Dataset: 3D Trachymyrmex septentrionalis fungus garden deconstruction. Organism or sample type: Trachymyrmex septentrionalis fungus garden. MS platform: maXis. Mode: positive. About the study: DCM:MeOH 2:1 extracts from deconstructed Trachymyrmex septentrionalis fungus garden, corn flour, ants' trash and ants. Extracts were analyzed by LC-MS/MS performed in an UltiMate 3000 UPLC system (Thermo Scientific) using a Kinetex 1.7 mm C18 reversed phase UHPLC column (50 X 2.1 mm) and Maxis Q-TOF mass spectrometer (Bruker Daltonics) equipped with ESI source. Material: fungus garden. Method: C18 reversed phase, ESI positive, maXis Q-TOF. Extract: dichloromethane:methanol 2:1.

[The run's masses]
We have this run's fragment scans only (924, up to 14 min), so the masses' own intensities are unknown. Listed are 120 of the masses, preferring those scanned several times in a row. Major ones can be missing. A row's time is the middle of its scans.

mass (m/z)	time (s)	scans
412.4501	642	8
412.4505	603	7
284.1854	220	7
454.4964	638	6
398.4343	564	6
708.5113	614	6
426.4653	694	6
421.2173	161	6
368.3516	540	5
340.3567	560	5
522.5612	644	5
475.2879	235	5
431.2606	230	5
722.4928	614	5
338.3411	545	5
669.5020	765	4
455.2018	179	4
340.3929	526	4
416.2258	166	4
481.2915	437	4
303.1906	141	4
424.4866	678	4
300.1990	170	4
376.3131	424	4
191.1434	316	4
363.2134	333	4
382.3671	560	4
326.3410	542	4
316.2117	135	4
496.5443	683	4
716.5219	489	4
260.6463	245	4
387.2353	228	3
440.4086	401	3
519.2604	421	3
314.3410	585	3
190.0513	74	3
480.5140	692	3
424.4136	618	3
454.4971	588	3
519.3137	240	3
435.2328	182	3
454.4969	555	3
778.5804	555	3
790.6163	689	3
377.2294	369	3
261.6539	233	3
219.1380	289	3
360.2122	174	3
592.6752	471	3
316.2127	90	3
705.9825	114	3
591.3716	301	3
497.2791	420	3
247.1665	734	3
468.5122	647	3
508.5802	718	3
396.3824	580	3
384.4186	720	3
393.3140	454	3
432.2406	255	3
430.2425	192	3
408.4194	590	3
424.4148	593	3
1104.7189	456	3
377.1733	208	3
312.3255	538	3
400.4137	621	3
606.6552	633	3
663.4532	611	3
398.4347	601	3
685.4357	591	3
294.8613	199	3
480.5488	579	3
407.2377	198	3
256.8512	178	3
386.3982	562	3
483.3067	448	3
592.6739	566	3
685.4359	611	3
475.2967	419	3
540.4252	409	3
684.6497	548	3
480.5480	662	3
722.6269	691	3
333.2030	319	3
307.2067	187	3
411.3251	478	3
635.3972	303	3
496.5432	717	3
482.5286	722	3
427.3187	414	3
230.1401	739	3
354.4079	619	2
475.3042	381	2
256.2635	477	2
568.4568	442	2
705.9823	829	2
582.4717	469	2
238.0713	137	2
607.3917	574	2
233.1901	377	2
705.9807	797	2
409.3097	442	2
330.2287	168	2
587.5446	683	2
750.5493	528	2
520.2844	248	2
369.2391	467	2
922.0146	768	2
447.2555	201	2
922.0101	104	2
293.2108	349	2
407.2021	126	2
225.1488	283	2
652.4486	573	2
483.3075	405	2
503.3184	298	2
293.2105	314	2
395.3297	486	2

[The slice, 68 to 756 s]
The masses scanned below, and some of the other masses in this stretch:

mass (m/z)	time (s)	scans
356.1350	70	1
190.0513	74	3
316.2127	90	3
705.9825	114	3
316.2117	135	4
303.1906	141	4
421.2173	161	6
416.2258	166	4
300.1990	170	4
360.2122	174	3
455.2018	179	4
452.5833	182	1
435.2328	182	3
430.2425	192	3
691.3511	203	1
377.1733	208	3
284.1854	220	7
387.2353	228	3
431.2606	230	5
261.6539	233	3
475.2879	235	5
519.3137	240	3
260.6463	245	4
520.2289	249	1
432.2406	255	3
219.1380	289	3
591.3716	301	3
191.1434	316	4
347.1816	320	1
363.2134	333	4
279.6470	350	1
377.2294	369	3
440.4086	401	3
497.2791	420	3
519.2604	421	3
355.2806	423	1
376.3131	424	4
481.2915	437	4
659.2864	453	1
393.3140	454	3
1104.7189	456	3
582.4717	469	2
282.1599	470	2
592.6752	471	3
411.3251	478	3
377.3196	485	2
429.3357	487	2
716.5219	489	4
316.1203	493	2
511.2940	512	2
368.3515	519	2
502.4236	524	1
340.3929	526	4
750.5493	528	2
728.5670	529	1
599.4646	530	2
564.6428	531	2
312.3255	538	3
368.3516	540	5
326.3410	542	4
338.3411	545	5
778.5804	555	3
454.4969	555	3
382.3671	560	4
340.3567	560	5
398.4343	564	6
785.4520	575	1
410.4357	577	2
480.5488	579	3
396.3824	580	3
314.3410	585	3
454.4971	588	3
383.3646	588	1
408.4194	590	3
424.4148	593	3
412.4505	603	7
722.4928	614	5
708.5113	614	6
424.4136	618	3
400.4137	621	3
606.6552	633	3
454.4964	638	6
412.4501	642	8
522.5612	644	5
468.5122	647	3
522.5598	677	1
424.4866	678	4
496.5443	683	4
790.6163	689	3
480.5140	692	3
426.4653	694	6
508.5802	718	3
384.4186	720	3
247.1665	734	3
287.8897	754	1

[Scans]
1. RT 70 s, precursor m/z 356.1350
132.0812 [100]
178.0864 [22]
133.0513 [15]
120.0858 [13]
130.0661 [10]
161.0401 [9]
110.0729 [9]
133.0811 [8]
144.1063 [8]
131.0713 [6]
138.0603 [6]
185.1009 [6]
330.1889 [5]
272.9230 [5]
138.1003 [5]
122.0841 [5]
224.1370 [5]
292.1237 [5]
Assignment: [M+H]+ of C17H17N5O4, probably O=[N+]([O-])c1ccc(NN=C2CCCCC2c2ccccn2)c([N+](=O)[O-])c1. Estimated probability 0.71.
Peak formulas, by exact mass:
- 178.0864 C10H12NO2+
- 133.0513 C6H5N4+
- 132.0812 C9H10N+
- 131.0713 C6H11O3+
- 130.0661 C9H8N+
Ranked candidates for C17H17N5O4 [M+H]+:
- 71% O=[N+]([O-])c1ccc(NN=C2CCCCC2c2ccccn2)c([N+](=O)[O-])c1
- 29% something else

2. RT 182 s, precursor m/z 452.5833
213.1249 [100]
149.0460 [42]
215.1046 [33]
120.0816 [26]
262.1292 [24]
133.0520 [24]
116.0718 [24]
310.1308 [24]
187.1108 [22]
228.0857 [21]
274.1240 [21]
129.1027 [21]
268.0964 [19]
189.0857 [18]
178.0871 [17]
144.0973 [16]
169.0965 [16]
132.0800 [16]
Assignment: By mass alone: 120.0816 C8H10N+, 116.0718 C5H10NO2+.

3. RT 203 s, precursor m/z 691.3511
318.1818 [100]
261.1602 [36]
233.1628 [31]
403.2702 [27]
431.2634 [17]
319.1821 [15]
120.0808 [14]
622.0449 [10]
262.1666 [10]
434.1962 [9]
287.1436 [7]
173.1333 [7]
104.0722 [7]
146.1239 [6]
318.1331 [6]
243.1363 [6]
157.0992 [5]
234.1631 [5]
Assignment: By mass alone: 173.1333 C13H17+, 120.0808 C8H10N+.

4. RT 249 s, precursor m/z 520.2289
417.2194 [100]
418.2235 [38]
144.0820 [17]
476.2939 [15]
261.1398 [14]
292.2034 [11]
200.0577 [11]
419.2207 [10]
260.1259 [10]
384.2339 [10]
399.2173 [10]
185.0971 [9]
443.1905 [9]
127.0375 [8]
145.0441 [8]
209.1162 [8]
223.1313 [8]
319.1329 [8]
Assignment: By mass alone: 144.0820 C10H10N+.

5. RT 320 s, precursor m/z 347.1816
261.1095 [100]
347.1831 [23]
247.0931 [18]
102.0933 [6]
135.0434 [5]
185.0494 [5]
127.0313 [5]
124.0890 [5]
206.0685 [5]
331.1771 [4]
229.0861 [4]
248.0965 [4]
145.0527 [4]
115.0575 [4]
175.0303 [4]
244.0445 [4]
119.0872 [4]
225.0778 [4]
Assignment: Ion formula probably C18H28NaO5+. This ion alone may not settle the call. Estimated probability 0.75.
Peak formulas, by exact mass:
- 347.1831 C18H28NaO5+ (precursor)
- 261.1095 C13H18NaO4+ (loss of C5H10O)

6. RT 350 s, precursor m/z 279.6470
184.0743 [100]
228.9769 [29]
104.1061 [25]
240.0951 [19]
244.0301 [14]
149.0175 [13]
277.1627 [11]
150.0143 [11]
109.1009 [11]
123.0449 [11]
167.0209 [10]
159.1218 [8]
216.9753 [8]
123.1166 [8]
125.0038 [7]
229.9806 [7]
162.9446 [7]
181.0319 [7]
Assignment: No annotation.

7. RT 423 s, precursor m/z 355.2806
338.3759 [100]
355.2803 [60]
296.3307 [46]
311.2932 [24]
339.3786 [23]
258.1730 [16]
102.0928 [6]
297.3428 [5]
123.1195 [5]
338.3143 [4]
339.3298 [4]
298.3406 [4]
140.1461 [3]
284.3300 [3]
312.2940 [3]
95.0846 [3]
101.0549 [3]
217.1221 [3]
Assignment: Precursor loses CO2 to 311.2932. By mass alone: 102.0928 C5H12NO+.

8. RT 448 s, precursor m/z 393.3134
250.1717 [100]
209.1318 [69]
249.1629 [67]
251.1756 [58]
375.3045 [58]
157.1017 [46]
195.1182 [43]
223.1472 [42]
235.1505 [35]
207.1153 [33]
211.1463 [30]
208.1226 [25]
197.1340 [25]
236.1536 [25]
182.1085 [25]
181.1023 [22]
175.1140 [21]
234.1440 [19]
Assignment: Ion formula probably C28H41O+. Estimated probability 0.86.
Peak formulas, by exact mass:
- 375.3045 C28H39+ (loss of H2O)
- 250.1717 C19H22+•
- 249.1629 C19H21+
- 235.1505 C18H19+
- 197.1340 C15H17+
- 195.1182 C15H15+
- 182.1085 C14H14+•
- 181.1023 C14H13+
- 157.1017 C12H13+

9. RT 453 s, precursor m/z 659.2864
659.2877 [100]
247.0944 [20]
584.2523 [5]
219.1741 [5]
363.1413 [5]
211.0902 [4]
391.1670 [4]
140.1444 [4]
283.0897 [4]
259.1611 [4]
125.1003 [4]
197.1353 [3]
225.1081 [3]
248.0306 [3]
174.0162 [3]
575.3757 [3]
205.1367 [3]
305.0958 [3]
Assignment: By mass alone: 140.1444 C9H18N+.

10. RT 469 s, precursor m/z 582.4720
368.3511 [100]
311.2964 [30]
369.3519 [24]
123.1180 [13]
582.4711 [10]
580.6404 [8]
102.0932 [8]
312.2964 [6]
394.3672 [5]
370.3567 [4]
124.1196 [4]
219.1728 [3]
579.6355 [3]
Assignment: The ion is C34H64NO6+. A better scan would help confirm this. Estimated probability 0.91.
Peak formulas, by exact mass:
- 582.4711 C34H64NO6+ (precursor)
- 394.3672 C25H48NO2+
- 368.3511 C23H46NO2+
- 311.2964 C20H39O2+
- 123.1180 C9H15+

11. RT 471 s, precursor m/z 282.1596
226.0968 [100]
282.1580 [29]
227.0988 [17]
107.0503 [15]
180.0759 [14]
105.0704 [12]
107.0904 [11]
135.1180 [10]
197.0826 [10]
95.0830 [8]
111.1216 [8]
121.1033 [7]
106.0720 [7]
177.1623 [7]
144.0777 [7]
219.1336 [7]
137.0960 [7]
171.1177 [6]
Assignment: C17H20N3O+; most likely C17H19N3O as [M+H]+. No structure assigned. Estimated probability 0.81.
Peak formulas, by exact mass:
- 282.1580 C17H20N3O+ (precursor)
- 226.0968 C13H12N3O+ (loss of C4H8)
- 171.1177 C13H15+
- 137.0960 C9H13O+
- 135.1180 C10H15+
- 107.0503 C7H7O+
- 105.0704 C8H9+

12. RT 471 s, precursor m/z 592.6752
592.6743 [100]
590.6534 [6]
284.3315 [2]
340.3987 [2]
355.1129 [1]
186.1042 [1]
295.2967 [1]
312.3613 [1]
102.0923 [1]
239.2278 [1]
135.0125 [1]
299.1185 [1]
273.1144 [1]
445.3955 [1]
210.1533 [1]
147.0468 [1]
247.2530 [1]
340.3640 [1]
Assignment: Ion formula probably C41H86N+.

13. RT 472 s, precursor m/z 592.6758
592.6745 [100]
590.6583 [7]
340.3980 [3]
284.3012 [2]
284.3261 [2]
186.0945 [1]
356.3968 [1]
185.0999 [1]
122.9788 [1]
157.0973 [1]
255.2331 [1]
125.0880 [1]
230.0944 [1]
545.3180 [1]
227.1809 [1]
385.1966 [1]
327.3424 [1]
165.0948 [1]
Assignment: Ion formula probably C41H86N+.

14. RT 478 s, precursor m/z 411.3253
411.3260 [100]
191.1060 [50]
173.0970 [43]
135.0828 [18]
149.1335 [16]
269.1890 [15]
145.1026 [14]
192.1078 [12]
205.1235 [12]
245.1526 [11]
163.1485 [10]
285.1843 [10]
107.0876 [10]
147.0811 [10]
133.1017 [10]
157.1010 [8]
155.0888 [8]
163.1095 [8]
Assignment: C28H43O2+; most likely C28H42O2 as [M+H]+. No structure assigned.

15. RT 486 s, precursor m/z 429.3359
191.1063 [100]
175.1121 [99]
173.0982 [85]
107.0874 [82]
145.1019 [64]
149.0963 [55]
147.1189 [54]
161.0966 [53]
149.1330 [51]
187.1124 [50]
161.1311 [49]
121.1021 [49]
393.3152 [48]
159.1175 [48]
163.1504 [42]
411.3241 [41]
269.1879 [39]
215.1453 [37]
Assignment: C28H45O3+; most likely C28H44O3 as [M+H]+. No structure assigned. Estimated probability 0.77. Class: Steroids and steroid derivatives.
Peak formulas, by exact mass:
- 393.3152 C28H41O+ (loss of 2 H2O)
- 191.1063 C12H15O2+
- 187.1124 C13H15O+
- 175.1121 C12H15O+
- 161.0966 C11H13O+
- 159.1175 C12H15+
- 149.1330 C11H17+
- 149.0963 C10H13O+
- 145.1019 C11H13+
- 121.1021 C9H13+
Ranked candidates for C28H44O3 [M+H]+:
- 30% Ergosterol peroxide, CC(C)C(C)C=CC(C)C1CCC2C1(C)CCC1C23C=CC2(CC(O)CCC12C)OO3
- 9% CC(C)CC=CC(C)C1CCC2C1(C)CCC1C23C=CC2(CC(C)(O)CCC12C)OO3
- 4% CC(C)C(C)C=CC(C)C1CCC2(C)C1CCC1C3(C)CCC(O)CC34C=CC12OO4
- 57% something else

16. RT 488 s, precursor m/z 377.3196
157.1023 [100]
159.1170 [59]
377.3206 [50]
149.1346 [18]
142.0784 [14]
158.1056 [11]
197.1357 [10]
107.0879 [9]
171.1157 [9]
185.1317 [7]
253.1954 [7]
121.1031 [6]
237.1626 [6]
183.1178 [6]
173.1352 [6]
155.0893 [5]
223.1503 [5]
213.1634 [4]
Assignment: Ion formula probably C28H41+. Estimated probability 0.75.
Peak formulas, by exact mass:
- 377.3206 C28H41+ (precursor)
- 253.1954 C19H25+
- 223.1503 C17H19+
- 213.1634 C16H21+
- 183.1178 C14H15+
- 159.1170 C12H15+
- 157.1023 C12H13+
- 142.0784 C11H10+•

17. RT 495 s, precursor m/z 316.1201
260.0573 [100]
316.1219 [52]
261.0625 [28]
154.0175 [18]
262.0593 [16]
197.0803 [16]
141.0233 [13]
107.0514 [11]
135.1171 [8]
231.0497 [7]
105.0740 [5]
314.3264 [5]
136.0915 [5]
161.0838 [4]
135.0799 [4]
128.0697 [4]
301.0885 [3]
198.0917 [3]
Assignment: The ion is C17H19ClN3O+. A better scan would help confirm this.

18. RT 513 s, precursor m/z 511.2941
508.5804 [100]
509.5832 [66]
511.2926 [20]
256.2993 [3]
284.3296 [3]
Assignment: The ion is C29H45NaO4P+. This ion alone may not settle the call. Some main peaks are unassigned, so the spectrum may be mixed.

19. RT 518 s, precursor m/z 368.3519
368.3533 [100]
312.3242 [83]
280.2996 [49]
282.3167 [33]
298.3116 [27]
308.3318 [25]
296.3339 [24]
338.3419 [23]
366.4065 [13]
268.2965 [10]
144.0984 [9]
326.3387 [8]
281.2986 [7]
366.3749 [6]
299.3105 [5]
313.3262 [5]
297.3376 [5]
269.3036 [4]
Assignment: Ion formula probably C23H46NO2+. A better scan would help confirm this. Estimated probability 0.84.
Peak formulas, by exact mass:
- 368.3533 C23H46NO2+ (precursor)
- 338.3419 C22H44NO+ (loss of CH2O)
- 308.3318 C21H42N+ (loss of C2H4O2)
- 298.3116 C19H40NO+ (loss of C4H6O)
- 296.3339 C20H42N+ (loss of C3H4O2)
- 282.3167 C19H40N+ (loss of C4H6O2)
- 280.2996 C19H38N+ (loss of C4H8O2)

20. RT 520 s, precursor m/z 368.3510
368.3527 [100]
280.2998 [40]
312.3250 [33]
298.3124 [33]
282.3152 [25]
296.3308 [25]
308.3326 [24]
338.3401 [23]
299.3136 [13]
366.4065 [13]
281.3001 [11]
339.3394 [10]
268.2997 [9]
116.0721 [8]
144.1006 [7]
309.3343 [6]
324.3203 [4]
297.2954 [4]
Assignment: Ion formula probably C23H46NO2+. A better scan would help confirm this. Estimated probability 0.84.
Peak formulas, by exact mass:
- 368.3527 C23H46NO2+ (precursor)
- 308.3326 C21H42N+ (loss of C2H4O2)
- 298.3124 C19H40NO+ (loss of C4H6O)
- 296.3308 C20H42N+ (loss of C3H4O2)
- 282.3152 C19H40N+ (loss of C4H6O2)
- 280.2998 C19H38N+ (loss of C4H8O2)
- 268.2997 C18H38N+
- 116.0721 C5H10NO2+

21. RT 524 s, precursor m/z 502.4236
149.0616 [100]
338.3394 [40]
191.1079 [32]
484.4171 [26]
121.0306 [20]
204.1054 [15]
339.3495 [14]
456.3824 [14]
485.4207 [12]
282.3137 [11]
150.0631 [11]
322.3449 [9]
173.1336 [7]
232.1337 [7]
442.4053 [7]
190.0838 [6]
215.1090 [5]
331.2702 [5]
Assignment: Precursor loses H2O to 484.4171, C2H6O to 456.3824. By mass alone: 173.1336 C13H17+.

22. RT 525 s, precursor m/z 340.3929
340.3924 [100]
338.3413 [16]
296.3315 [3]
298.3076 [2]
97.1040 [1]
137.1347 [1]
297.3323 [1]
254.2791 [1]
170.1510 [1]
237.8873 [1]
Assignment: Ion formula probably C23H50N+. Possibly formed in the source.

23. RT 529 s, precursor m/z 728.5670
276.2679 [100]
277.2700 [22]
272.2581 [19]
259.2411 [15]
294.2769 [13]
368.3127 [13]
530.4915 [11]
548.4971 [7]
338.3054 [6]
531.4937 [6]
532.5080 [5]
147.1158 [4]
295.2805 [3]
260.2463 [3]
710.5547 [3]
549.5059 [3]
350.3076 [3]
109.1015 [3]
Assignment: Lipid HexCer 35:2;O3 (C41H77NO9, [M+H]+); chains and positions are not fixed. Estimated probability 0.96.
Peak formulas, by exact mass:
- 532.5080 C35H66NO2+
- 531.4937 C39H63+
- 338.3054 C21H40NO2+
- 276.2679 C19H34N+
- 272.2581 C16H34NO2+

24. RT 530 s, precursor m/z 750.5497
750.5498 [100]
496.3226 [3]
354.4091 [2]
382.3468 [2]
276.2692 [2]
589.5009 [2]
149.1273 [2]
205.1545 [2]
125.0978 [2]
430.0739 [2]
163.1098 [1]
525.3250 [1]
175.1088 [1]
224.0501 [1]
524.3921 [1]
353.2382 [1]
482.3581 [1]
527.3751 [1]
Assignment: Comes out with scan 23, and the two masses fit one molecule, C41H77NO9, as [M+H]+ there and [M+Na]+ here. That would make the ion C41H77NNaO9+.

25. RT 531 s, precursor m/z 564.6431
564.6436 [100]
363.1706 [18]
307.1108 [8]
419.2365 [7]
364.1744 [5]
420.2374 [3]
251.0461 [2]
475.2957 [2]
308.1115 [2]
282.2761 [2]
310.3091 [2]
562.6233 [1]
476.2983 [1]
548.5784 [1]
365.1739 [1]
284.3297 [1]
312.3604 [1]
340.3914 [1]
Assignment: Ion formula probably C39H82N+. A better scan would help confirm this.

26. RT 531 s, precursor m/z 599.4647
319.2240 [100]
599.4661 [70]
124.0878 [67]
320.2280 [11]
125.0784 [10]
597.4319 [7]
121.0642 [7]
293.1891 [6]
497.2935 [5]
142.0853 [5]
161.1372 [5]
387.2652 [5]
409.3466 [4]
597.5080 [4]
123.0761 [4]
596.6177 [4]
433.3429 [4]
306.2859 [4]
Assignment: C36H64NaO5+; most likely C36H64O5 as [M+Na]+. No structure assigned. A better scan would help confirm this. Estimated probability 0.71.
Peak formulas, by exact mass:
- 599.4661 C36H64NaO5+ (precursor)
- 409.3466 C27H46NaO+
- 319.2240 C18H32NaO3+
- 121.0642 C8H9O+

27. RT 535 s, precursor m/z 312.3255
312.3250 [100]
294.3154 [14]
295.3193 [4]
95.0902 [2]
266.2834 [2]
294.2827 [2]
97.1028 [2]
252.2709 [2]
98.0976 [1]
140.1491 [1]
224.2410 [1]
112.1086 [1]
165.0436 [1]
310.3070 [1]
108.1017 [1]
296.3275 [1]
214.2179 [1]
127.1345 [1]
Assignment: C20H42NO+; most likely C20H41NO as [M+H]+. No structure assigned. Estimated probability 0.85.
Peak formulas, by exact mass:
- 312.3250 C20H42NO+ (precursor)
- 294.3154 C20H40N+ (loss of H2O)
- 266.2834 C18H36N+ (loss of C2H6O)
- 252.2709 C17H34N+ (loss of C3H8O)
- 214.2179 C13H28NO+ (loss of C7H14)
- 98.0976 C6H12N+

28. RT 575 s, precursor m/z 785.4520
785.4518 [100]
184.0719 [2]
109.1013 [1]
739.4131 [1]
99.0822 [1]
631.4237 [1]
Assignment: Precursor loses C2H6O to 739.4131. By mass alone: 109.1013 C8H13+.

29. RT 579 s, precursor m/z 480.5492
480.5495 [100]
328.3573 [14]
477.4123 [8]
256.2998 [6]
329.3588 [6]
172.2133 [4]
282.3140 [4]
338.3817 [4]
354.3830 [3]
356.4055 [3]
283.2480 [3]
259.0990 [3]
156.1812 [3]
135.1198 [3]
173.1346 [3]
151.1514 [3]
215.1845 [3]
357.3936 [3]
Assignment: Ion formula probably C33H70N+.

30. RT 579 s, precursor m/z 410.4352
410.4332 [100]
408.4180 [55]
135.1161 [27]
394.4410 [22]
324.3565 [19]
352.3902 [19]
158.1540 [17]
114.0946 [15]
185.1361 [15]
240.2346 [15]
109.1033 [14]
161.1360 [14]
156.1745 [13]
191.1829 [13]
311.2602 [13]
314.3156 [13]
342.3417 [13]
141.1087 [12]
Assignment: Ion formula probably C27H56NO+.

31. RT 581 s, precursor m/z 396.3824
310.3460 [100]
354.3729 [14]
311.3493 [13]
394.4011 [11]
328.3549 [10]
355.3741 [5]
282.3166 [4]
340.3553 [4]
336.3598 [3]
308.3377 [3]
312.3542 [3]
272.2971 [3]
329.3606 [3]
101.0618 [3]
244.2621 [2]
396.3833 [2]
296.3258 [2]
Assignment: Ion formula probably C25H50NO2+. A better scan would help confirm this. Estimated probability 0.82.
Peak formulas, by exact mass:
- 396.3833 C25H50NO2+ (precursor)
- 354.3729 C23H48NO+ (loss of C2H2O)
- 310.3460 C21H44N+ (loss of C4H6O2)

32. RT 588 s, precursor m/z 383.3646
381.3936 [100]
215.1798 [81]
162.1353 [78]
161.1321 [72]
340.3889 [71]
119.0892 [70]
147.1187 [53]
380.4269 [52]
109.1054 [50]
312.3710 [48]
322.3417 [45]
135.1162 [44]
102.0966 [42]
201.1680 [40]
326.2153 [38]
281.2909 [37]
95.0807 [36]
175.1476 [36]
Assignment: The ion is C28H47+. A better scan would help confirm this.

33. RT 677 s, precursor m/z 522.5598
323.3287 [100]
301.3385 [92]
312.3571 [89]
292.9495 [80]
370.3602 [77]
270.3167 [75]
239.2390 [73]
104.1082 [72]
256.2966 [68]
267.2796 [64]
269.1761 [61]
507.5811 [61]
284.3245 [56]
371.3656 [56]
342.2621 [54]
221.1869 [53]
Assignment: Ion formula probably C35H72NO+.

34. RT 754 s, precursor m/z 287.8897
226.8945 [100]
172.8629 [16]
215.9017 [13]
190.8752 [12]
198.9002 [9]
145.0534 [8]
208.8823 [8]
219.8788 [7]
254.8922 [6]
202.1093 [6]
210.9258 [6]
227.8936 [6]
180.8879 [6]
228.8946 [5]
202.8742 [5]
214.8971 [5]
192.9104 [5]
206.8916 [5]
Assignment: Reads as inorganic or metal-containing ion. Estimated probability 0.80.

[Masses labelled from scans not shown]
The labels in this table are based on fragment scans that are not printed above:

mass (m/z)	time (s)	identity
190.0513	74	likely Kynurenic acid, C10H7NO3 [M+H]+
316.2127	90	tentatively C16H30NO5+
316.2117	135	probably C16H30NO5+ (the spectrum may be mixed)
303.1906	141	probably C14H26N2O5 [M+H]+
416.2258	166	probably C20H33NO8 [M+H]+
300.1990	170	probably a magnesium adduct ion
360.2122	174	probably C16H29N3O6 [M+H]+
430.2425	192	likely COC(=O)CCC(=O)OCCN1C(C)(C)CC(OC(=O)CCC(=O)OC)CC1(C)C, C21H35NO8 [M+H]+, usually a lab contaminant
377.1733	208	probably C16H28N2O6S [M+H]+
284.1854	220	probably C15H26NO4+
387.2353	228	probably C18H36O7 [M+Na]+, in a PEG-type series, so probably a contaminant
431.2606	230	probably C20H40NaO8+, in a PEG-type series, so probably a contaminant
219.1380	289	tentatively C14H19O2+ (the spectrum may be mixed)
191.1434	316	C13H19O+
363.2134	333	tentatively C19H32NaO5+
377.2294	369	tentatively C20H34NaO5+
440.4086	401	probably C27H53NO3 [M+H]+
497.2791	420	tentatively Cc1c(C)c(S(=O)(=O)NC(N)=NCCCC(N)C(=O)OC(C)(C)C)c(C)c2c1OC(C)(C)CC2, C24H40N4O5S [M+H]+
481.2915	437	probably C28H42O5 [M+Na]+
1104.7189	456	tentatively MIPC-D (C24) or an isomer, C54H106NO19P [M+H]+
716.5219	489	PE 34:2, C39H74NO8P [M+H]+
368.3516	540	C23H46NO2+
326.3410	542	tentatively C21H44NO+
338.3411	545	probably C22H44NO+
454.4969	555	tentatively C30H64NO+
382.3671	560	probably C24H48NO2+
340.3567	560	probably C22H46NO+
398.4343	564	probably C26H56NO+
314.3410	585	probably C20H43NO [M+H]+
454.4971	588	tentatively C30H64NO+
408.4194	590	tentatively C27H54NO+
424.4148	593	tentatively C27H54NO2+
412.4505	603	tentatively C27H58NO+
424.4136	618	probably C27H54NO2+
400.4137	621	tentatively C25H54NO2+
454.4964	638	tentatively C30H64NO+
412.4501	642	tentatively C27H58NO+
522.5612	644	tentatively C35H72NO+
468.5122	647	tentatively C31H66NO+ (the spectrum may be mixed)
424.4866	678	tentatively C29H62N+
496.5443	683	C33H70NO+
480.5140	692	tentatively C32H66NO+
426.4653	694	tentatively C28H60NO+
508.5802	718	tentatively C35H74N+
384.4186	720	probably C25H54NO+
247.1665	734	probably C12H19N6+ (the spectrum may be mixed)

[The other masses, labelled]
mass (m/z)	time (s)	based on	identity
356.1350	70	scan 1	likely O=[N+]([O-])c1ccc(NN=C2CCCCC2c2ccccn2)c([N+](=O)[O-])c1, C17H17N5O4 [M+H]+
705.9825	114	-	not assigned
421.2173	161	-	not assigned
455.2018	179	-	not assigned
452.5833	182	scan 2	not assigned
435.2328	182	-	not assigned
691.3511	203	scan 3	not assigned
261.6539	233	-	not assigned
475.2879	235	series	likely an ethoxylated polymer, in a series with steps of C2H4O
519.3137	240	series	likely an ethoxylated polymer, in a series with steps of C2H4O
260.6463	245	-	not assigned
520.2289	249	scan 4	not assigned
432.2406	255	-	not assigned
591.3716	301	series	likely an ethoxylated polymer, in a series with steps of C2H4O
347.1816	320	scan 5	tentatively C18H28NaO5+
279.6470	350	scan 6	not assigned
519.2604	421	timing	probably [M+Na]+ of the molecule that gives 497.2791 (C24H40N4O5S)
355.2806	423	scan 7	not assigned
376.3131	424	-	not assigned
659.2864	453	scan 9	not assigned
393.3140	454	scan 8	tentatively C28H41O+
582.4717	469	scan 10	probably C34H64NO6+
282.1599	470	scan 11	probably C17H19N3O [M+H]+
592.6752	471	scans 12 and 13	tentatively C41H86N+
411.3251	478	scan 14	probably C28H42O2 [M+H]+
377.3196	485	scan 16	tentatively C28H41+
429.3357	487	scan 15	probably C28H44O3 [M+H]+
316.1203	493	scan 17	probably C17H19ClN3O+
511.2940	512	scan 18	probably C29H45NaO4P+ (the spectrum may be mixed)
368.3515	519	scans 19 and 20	tentatively C23H46NO2+
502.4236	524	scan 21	not assigned
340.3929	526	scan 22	tentatively C23H50N+
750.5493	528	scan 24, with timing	probably [M+Na]+ of the molecule that gives 728.5670 (HexCer 35:2;O3)
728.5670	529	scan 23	HexCer 35:2;O3, C41H77NO9 [M+H]+
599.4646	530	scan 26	probably C36H64O5 [M+Na]+
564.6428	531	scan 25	tentatively C39H82N+
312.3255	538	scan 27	probably C20H41NO [M+H]+
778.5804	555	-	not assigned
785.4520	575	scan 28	not assigned
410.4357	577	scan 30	tentatively C27H56NO+
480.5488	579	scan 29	tentatively C33H70N+
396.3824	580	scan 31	tentatively C25H50NO2+
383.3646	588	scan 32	probably C28H47+
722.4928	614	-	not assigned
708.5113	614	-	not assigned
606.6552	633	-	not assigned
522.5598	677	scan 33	tentatively C35H72NO+
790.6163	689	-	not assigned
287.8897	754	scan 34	probably an inorganic or metal-containing ion

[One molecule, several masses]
- At 420 s, 2 masses probably come from one molecule, tentatively Cc1c(C)c(S(=O)(=O)NC(N)=NCCCC(N)C(=O)OC(C)(C)C)c(C)c2c1OC(C)(C)CC2 (C24H40N4O5S): 497.2791 [M+H]+ and 519.2604 [M+Na]+.
- At 529 s, 2 masses probably come from one molecule, HexCer 35:2;O3 (C41H77NO9): 728.5670 [M+H]+ and 750.5493 [M+Na]+.